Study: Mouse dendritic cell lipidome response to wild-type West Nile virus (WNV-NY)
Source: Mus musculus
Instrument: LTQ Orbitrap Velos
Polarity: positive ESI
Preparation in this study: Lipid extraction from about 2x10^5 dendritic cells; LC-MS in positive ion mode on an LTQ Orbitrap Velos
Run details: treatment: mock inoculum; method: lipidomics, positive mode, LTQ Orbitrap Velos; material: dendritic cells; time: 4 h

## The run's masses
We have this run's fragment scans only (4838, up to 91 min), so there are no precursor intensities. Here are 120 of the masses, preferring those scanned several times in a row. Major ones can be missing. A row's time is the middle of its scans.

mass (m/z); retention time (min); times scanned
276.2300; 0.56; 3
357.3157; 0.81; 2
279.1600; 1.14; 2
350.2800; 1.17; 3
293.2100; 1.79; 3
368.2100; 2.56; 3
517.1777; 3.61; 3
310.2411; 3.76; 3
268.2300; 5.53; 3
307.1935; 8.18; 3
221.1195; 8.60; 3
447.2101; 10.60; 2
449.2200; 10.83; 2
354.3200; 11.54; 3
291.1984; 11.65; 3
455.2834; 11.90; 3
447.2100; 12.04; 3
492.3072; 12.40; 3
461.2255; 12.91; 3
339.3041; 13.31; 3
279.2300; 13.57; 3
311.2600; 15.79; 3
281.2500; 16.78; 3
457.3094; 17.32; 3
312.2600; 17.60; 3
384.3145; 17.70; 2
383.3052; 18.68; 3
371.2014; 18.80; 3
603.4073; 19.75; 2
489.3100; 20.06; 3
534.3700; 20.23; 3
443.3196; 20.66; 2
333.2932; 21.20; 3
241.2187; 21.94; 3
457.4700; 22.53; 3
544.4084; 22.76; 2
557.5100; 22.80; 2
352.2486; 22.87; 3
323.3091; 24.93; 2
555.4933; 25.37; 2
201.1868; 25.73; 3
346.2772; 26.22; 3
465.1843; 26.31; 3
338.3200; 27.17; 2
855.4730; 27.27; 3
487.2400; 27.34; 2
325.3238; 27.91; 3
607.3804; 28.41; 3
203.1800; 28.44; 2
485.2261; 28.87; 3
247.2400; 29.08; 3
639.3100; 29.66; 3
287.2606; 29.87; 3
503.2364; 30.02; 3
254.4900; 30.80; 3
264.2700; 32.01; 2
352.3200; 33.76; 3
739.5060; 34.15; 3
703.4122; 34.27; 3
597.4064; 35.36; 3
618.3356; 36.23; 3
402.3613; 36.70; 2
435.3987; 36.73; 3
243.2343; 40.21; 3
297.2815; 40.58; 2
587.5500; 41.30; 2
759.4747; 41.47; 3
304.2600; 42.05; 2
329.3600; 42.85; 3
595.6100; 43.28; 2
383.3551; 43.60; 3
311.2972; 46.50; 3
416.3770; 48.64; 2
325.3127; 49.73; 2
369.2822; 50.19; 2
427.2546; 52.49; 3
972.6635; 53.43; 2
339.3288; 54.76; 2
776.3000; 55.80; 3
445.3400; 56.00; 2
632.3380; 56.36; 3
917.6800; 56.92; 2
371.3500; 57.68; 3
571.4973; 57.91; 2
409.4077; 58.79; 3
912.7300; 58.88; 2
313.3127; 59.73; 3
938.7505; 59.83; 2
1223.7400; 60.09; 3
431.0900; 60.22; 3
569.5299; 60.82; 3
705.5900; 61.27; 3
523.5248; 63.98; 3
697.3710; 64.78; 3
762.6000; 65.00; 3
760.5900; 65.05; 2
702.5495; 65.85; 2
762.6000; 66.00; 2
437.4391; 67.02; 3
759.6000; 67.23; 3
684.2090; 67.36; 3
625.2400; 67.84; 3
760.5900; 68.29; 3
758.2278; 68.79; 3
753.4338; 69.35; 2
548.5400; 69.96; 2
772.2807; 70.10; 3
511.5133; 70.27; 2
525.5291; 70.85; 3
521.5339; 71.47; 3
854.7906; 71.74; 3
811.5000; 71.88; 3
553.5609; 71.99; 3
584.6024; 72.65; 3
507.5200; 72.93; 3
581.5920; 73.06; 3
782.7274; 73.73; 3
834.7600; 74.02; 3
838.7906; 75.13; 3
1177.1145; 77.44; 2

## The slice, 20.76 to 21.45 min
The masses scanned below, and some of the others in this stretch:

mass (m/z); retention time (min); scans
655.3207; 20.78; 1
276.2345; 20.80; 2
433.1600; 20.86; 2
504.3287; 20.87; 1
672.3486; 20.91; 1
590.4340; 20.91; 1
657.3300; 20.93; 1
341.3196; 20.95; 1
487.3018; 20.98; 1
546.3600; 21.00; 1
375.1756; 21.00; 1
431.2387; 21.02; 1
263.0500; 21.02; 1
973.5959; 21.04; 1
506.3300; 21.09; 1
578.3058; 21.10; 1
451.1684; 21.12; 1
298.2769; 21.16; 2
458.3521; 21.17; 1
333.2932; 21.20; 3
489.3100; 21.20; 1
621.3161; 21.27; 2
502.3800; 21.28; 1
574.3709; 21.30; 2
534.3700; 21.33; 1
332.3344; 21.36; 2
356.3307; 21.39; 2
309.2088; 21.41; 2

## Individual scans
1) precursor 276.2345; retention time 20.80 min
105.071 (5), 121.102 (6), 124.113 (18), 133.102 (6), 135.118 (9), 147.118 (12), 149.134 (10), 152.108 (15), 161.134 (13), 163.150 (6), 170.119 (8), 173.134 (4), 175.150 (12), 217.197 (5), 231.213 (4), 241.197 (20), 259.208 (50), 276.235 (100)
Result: The ion is C18H30NO+. (p = 0.99).
Annotated peaks: 105.071 C8H9+ | 121.102 C9H13+ | 124.113 C8H14N+ | 133.102 C10H13+ | 135.118 C10H15+ | 147.118 C11H15+ | 149.134 C11H17+ | 152.108 C9H14NO+ | 161.134 C12H17+ | 163.150 C12H19+ | 173.134 C13H17+ | 175.150 C13H19+ | 217.197 C16H25+ (C2H5NO lost) | 231.213 C17H27+ (CH3NO lost) | 241.197 C18H25+ (H2O + NH3 lost) | 259.208 C18H27O+ (NH3 lost) | 276.235 precursor

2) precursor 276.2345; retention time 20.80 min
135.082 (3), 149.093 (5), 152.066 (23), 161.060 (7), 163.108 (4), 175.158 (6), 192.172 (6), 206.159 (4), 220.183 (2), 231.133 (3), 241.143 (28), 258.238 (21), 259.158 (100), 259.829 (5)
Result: The ion is C18H30NO+. This scan alone may not settle the call. Some main peaks are unassigned, so the spectrum may be mixed.

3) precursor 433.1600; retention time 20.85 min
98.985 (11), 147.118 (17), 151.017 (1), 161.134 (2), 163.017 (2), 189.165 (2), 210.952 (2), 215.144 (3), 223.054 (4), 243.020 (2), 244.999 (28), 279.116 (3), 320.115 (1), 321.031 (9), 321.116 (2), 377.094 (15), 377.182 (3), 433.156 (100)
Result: Low-mass fragments fit 161.134 C12H17+, 147.118 C11H15+.

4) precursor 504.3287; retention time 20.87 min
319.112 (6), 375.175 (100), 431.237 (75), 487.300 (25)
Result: Tentative composition C29H47NO4P+. (p = 0.59).
Chance of each structure for C29H43O4P [M+NH4]+: 47% CC(C)(C)c1cc2c(c(C(C)(C)C)c1)OP(=O)(O)Oc1c(cc(C(C)(C)C)cc1C(C)(C)C)C2 | 53% none of these
Annotated peaks: 319.112 C17H20O4P+ | 375.175 C21H28O4P+ | 431.237 C25H36O4P+ (C4H11N lost) | 487.300 C29H44O4P+ (NH3 lost)

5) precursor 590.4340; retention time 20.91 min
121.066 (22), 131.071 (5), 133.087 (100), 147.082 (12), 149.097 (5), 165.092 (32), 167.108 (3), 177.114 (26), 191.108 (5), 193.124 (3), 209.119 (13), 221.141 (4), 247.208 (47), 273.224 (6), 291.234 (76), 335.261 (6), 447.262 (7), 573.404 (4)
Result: [M+NH4]+ of C31H56O9; a weak lead is CCCCCCCCCc1ccc(OCCOCCOCCOCCOCCOCCOCCOCCO)cc1 or something close to it. (p = 0.52).
Chance of each structure for C31H56O9 [M+NH4]+: 32% CCCCCCCCCc1ccc(OCCOCCOCCOCCOCCOCCOCCOCCO)cc1 | 6% CCCCCCC(C)(C)c1ccc(OCCOCCOCCOCCOCCOCCOCCOCCO)cc1 | 4% CCC(C)CCC(CC)c1ccc(OCCOCCOCCOCCOCCOCCOCCOCCO)cc1 | 4% CCCCC(CCCC)c1ccc(OCCOCCOCCOCCOCCOCCOCCOCCO)cc1 | 3% CCCCCC(C)(CC)c1ccc(OCCOCCOCCOCCOCCOCCOCCOCCO)cc1 | 51% none of these
Annotated peaks: 121.066 C8H9O+ | 131.071 C6H11O3+ | 147.082 C10H11O+ | 149.097 C10H13O+ | 165.092 C10H13O2+ | 191.108 C12H15O2+ | 209.119 C12H17O3+ | 247.208 C17H27O+ | 273.224 C19H29O+ | 291.234 C19H31O2+ | 447.262 C22H39O9+ | 573.404 C31H57O9+ (NH3 lost)

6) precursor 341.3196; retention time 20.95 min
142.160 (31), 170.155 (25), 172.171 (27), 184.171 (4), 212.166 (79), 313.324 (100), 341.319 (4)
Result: Likely formula C20H40N2O2 ([M+H]+, ion C20H41N2O2+). (p = 0.99).
Annotated peaks: 142.160 C9H20N+ | 170.155 C10H20NO+ | 172.171 C10H22NO+ | 212.166 C12H22NO2+ | 313.324 C19H41N2O+ (CO lost) | 341.319 precursor

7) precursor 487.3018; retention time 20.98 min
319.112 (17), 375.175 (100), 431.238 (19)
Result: Likely formula C29H43O4P ([M+H]+, ion C29H44O4P+). (p = 0.92).
Chance of each structure for C29H43O4P [M+H]+: 53% CC(C)(C)c1cc2c(c(C(C)(C)C)c1)OP(=O)(O)Oc1c(cc(C(C)(C)C)cc1C(C)(C)C)C2 | 4% CC(C)(C)c1ccc2c(C(C)(C)C)c1Cc1c(C(C)(C)C)ccc(c1C(C)(C)C)OP(=O)(O)O2 | 4% COP1(=O)Oc2c(cc(C(C)(C)C)cc2C(C)(C)C)-c2cc(C(C)(C)C)cc(C(C)(C)C)c2O1 | 4% CC(C)(C)c1cc2c(c(C(C)(C)C)c1)Cc1c(cc(C(C)(C)C)cc1C(C)(C)C)OP(=O)(O)O2 | 35% none of these
Annotated peaks: 319.112 C17H20O4P+ | 375.175 C21H28O4P+ | 431.238 C25H36O4P+ (C4H8 lost)

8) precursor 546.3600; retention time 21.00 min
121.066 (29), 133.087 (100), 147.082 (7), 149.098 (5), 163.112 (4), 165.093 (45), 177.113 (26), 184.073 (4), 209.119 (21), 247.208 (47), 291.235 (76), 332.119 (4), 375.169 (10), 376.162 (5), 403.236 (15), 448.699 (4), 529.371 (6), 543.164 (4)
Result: Tentative formulas, best first: C28H53NO7P+, score 0.70. If right, neutral C28H52NO7P, [M+H]+. Under C28H53NO7P+: assigned ions: 291.235 C19H31O2+, 247.208 C17H27O+, 209.119 C12H17O3+, 165.093 C10H13O2+, 163.112 C11H15O+, 149.098 C10H13O+, 147.082 C10H11O+, 121.066 C8H9O+.

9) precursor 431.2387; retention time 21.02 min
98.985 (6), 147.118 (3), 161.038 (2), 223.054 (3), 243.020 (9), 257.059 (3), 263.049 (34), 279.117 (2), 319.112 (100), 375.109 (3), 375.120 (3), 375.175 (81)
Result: Tentative formulas, best first: C25H36O4P+, score 0.36. Mass differences fit C4H8 to 375.175.

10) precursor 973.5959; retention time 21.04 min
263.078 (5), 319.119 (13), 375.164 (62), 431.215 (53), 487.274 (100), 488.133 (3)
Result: Tentative composition C58H87O8P2+. Another ion of the same compound would help confirm this.

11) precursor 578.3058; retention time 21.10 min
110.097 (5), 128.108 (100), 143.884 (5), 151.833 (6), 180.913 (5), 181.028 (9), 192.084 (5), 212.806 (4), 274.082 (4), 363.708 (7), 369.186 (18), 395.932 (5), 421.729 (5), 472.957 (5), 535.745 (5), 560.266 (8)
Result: Low-mass fragments fit 128.108 C7H14NO+, 110.097 C7H12N+.

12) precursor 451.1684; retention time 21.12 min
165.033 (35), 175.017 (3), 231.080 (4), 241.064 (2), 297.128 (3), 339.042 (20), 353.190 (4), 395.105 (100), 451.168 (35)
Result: Tentative composition C19H33O8P2+. (p = 0.51).
Annotated peaks: 165.033 C5H10O4P+ | 339.042 C11H17O8P2+ | 395.105 C15H25O8P2+ (C4H8 lost) | 451.168 precursor

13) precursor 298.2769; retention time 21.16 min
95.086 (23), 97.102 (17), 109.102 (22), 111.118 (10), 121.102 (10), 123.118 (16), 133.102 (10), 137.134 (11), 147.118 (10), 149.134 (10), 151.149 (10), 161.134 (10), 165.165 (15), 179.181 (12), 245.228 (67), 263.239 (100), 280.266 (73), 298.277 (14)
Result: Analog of FA 18:2; mass difference +17.0265, +H3N. 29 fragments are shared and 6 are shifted. Ion formula C18H36NO2+. The link is tentative.
Annotated peaks: 95.086 C7H11+ | 97.102 C7H13+ | 109.102 C8H13+ | 111.118 C8H15+ | 121.102 C9H13+ | 123.118 C9H15+ | 133.102 C10H13+ | 137.134 C10H17+ | 147.118 C11H15+ | 149.134 C11H17+ | 151.149 C11H19+ | 161.134 C12H17+ | 165.165 C12H21+ | 179.181 C13H23+ | 245.228 C18H29+ (2 H2O + NH3 lost) | 263.239 C18H31O+ (H2O + NH3 lost) | 280.266 C18H34NO+ (H2O lost) | 298.277 precursor

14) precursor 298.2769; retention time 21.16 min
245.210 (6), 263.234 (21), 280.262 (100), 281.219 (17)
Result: The ion is C18H36NO2+.

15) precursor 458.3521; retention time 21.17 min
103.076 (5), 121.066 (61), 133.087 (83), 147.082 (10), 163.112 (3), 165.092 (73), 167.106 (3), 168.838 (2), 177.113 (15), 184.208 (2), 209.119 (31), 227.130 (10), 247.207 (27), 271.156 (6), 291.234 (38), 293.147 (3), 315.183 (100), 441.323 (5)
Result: [M+NH4]+ of C25H44O6; a weak lead is CCCCCCC(C)(C)c1ccc(OCCOCCOCCOCCOCCO)cc1 or something close to it. (p = 0.52).
Chance of each structure for C25H44O6 [M+NH4]+: 39% CCCCCCC(C)(C)c1ccc(OCCOCCOCCOCCOCCO)cc1 | 11% CCCCCCCCCc1ccc(OCCOCCOCCOCCOCCO)cc1 | 4% CCCCCC(C)(CC)c1ccc(OCCOCCOCCOCCOCCO)cc1 | 4% CCC(C)CCC(CC)c1ccc(OCCOCCOCCOCCOCCO)cc1 | 42% none of these
Annotated peaks: 103.076 C5H11O2+ | 121.066 C8H9O+ | 147.082 C10H11O+ | 165.092 C10H13O2+ | 209.119 C12H17O3+ | 227.130 C12H19O4+ | 247.207 C17H27O+ | 271.156 C14H23O5+ | 315.183 C16H27O6+ | 441.323 C25H45O6+ (NH3 lost)

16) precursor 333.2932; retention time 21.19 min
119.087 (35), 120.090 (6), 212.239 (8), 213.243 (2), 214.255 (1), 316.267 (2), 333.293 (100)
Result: The ion is C21H37N2O+. (p = 0.97).
Annotated peaks: 119.087 C9H11+ | 212.239 C14H30N+ | 316.267 C21H34NO+ (NH3 lost) | 333.293 precursor

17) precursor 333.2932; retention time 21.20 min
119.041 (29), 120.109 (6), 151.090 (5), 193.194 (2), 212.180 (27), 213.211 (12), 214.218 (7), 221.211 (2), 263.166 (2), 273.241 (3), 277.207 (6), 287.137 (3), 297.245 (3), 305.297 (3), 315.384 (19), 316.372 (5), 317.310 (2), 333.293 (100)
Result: The ion is C21H37N2O+. This scan alone may not settle the call.

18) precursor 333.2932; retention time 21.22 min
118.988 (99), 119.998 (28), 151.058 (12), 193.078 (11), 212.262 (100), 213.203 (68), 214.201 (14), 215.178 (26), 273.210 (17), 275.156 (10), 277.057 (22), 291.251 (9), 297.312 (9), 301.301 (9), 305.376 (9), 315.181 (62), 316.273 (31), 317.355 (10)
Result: The ion is C21H37N2O+. This scan alone may not settle the call.

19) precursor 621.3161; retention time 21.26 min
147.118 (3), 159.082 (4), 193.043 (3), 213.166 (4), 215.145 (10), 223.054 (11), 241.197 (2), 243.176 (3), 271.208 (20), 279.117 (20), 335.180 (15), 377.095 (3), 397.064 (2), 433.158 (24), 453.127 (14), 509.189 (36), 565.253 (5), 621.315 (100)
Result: Likely formula C33H50O7P2 ([M+H]+, ion C33H51O7P2+). (p = 0.96). Class: Benzene and substituted derivatives.
Annotated peaks: 147.118 C11H15+ | 159.082 C11H11O+ | 213.166 C16H21+ | 215.145 C15H19O+ | 223.054 C11H12O3P+ | 241.197 C18H25+ | 243.176 C17H23O+ | 271.208 C19H27O+ | 279.117 C15H20O3P+ | 335.180 C19H28O3P+ | 377.095 C15H23O7P2+ | 397.064 C17H19O7P2+ | 433.158 C19H31O7P2+ | 453.127 C21H27O7P2+ | 509.189 C25H35O7P2+ | 565.253 C29H43O7P2+ (C4H8 lost) | 621.315 precursor

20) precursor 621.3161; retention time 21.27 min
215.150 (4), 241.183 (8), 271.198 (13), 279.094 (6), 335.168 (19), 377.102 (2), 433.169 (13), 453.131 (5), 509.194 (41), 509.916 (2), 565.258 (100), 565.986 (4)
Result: The ion is C33H51O7P2+. This scan alone may not settle the call.

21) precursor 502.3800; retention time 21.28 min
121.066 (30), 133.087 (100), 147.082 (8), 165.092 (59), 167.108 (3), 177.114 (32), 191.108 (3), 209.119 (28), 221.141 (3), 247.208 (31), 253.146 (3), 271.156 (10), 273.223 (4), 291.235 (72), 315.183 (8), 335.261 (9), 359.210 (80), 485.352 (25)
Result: [M+NH4]+ of C27H48O7; a weak lead is CCCCCCCCCc1ccc(OCCOCCOCCOCCOCCOCCO)cc1 or something close to it. (p = 0.52).
Chance of each structure for C27H48O7 [M+NH4]+: 37% CCCCCCCCCc1ccc(OCCOCCOCCOCCOCCOCCO)cc1 | 29% CCCCCCC(C)(C)c1ccc(OCCOCCOCCOCCOCCOCCO)cc1 | 4% CCC(C)CCC(CC)c1ccc(OCCOCCOCCOCCOCCOCCO)cc1 | 30% none of these
Annotated peaks: 121.066 C8H9O+ | 147.082 C10H11O+ | 165.092 C10H13O2+ | 209.119 C12H17O3+ | 247.208 C17H27O+ | 271.156 C14H23O5+ | 315.183 C16H27O6+ | 359.210 C18H31O7+ | 485.352 C27H49O7+ (NH3 lost)

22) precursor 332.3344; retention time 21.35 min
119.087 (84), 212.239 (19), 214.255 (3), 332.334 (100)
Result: [M]+ of C23H42N; probably dodecyl-[(4-ethylphenyl)methyl]-dimethylazanium, CCCCCCCCCCCC[N+](C)(C)Cc1ccc(CC)cc1 or a near isomer. (p = 0.72).
Annotated peaks: 119.087 C9H11+ | 212.239 C14H30N+ | 332.334 precursor

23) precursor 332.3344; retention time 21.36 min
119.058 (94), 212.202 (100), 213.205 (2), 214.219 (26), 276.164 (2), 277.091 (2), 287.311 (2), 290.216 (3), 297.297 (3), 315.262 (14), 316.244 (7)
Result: The ion is C23H42N+. This scan alone may not settle the call. Some main peaks are unassigned, so the spectrum may be mixed.

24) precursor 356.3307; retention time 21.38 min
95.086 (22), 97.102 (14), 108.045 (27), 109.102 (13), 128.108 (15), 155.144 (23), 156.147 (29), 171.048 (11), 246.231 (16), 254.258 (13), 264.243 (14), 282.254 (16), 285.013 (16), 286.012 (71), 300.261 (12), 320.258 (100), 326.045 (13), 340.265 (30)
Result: Low-mass fragments fit 128.108 C7H14NO+, 109.102 C8H13+, 108.045 C6H6NO+, 97.102 C7H13+, 95.086 C7H11+.

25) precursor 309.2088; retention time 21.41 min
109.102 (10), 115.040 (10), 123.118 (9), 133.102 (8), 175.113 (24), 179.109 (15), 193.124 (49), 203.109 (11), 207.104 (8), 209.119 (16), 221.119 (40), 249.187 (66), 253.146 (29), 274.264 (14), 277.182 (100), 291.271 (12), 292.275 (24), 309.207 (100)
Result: Likely formula C18H28O4 ([M+H]+, ion C18H29O4+). (p = 0.72).
Annotated peaks: 109.102 C8H13+ | 115.040 C5H7O3+ | 123.118 C9H15+ | 133.102 C10H13+ | 175.113 C12H15O+ | 179.109 C11H15O2+ | 193.124 C12H17O2+ | 207.104 C12H15O3+ | 209.119 C12H17O3+ | 221.119 C13H17O3+ (C5H12O lost) | 249.187 C16H25O2+ (C2H4O2 lost) | 253.146 C14H21O4+ (C4H8 lost) | 277.182 C17H25O3+ (CH4O lost) | 309.207 precursor

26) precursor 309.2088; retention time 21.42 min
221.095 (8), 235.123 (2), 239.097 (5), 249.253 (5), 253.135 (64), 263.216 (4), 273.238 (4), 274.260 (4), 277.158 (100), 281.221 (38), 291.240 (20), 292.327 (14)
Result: The ion is C18H29O4+. This scan alone may not settle the call. Some main peaks are unassigned, so the spectrum may be mixed.

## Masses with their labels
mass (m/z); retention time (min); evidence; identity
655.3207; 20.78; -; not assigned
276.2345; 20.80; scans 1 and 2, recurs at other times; C18H30NO+ (perhaps background, or a peak's tail)
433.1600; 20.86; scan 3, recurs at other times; not assigned (perhaps background, or a peak's tail)
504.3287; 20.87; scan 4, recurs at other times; tentatively C29H47NO4P+ (perhaps background, or a peak's tail)
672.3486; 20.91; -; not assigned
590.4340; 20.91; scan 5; tentatively CCCCCCCCCc1ccc(OCCOCCOCCOCCOCCOCCOCCOCCO)cc1 or an isomer, C31H56O9 [M+NH4]+, usually a lab contaminant
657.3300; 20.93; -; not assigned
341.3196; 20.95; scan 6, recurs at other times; probably C20H40N2O2 [M+H]+ (perhaps background, or a peak's tail)
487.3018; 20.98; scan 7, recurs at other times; probably C29H43O4P [M+H]+ (perhaps background, or a peak's tail)
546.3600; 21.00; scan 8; not assigned
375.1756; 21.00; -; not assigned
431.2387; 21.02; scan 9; not assigned
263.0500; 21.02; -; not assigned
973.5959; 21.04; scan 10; tentatively C58H87O8P2+
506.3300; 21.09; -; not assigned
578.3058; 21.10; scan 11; not assigned
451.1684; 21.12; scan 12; tentatively C19H33O8P2+
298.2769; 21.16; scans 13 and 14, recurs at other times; C18H36NO2+ (perhaps background, or a peak's tail)
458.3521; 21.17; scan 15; tentatively CCCCCCC(C)(C)c1ccc(OCCOCCOCCOCCOCCO)cc1 or an isomer, C25H44O6 [M+NH4]+, usually a lab contaminant
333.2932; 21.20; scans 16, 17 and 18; C21H37N2O+
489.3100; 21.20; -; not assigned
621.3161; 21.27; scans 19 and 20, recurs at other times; probably C33H50O7P2 [M+H]+ (perhaps background, or a peak's tail)
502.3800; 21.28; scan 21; tentatively CCCCCCCCCc1ccc(OCCOCCOCCOCCOCCOCCO)cc1 or an isomer, C27H48O7 [M+NH4]+, usually a lab contaminant
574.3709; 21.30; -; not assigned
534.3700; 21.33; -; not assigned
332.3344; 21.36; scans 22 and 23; likely dodecyl-[(4-ethylphenyl)methyl]-dimethylazanium or an isomer, C23H42N [M]+, usually a lab contaminant
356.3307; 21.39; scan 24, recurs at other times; not assigned (perhaps background, or a peak's tail)
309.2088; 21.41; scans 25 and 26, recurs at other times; probably C18H28O4 [M+H]+ (perhaps background, or a peak's tail)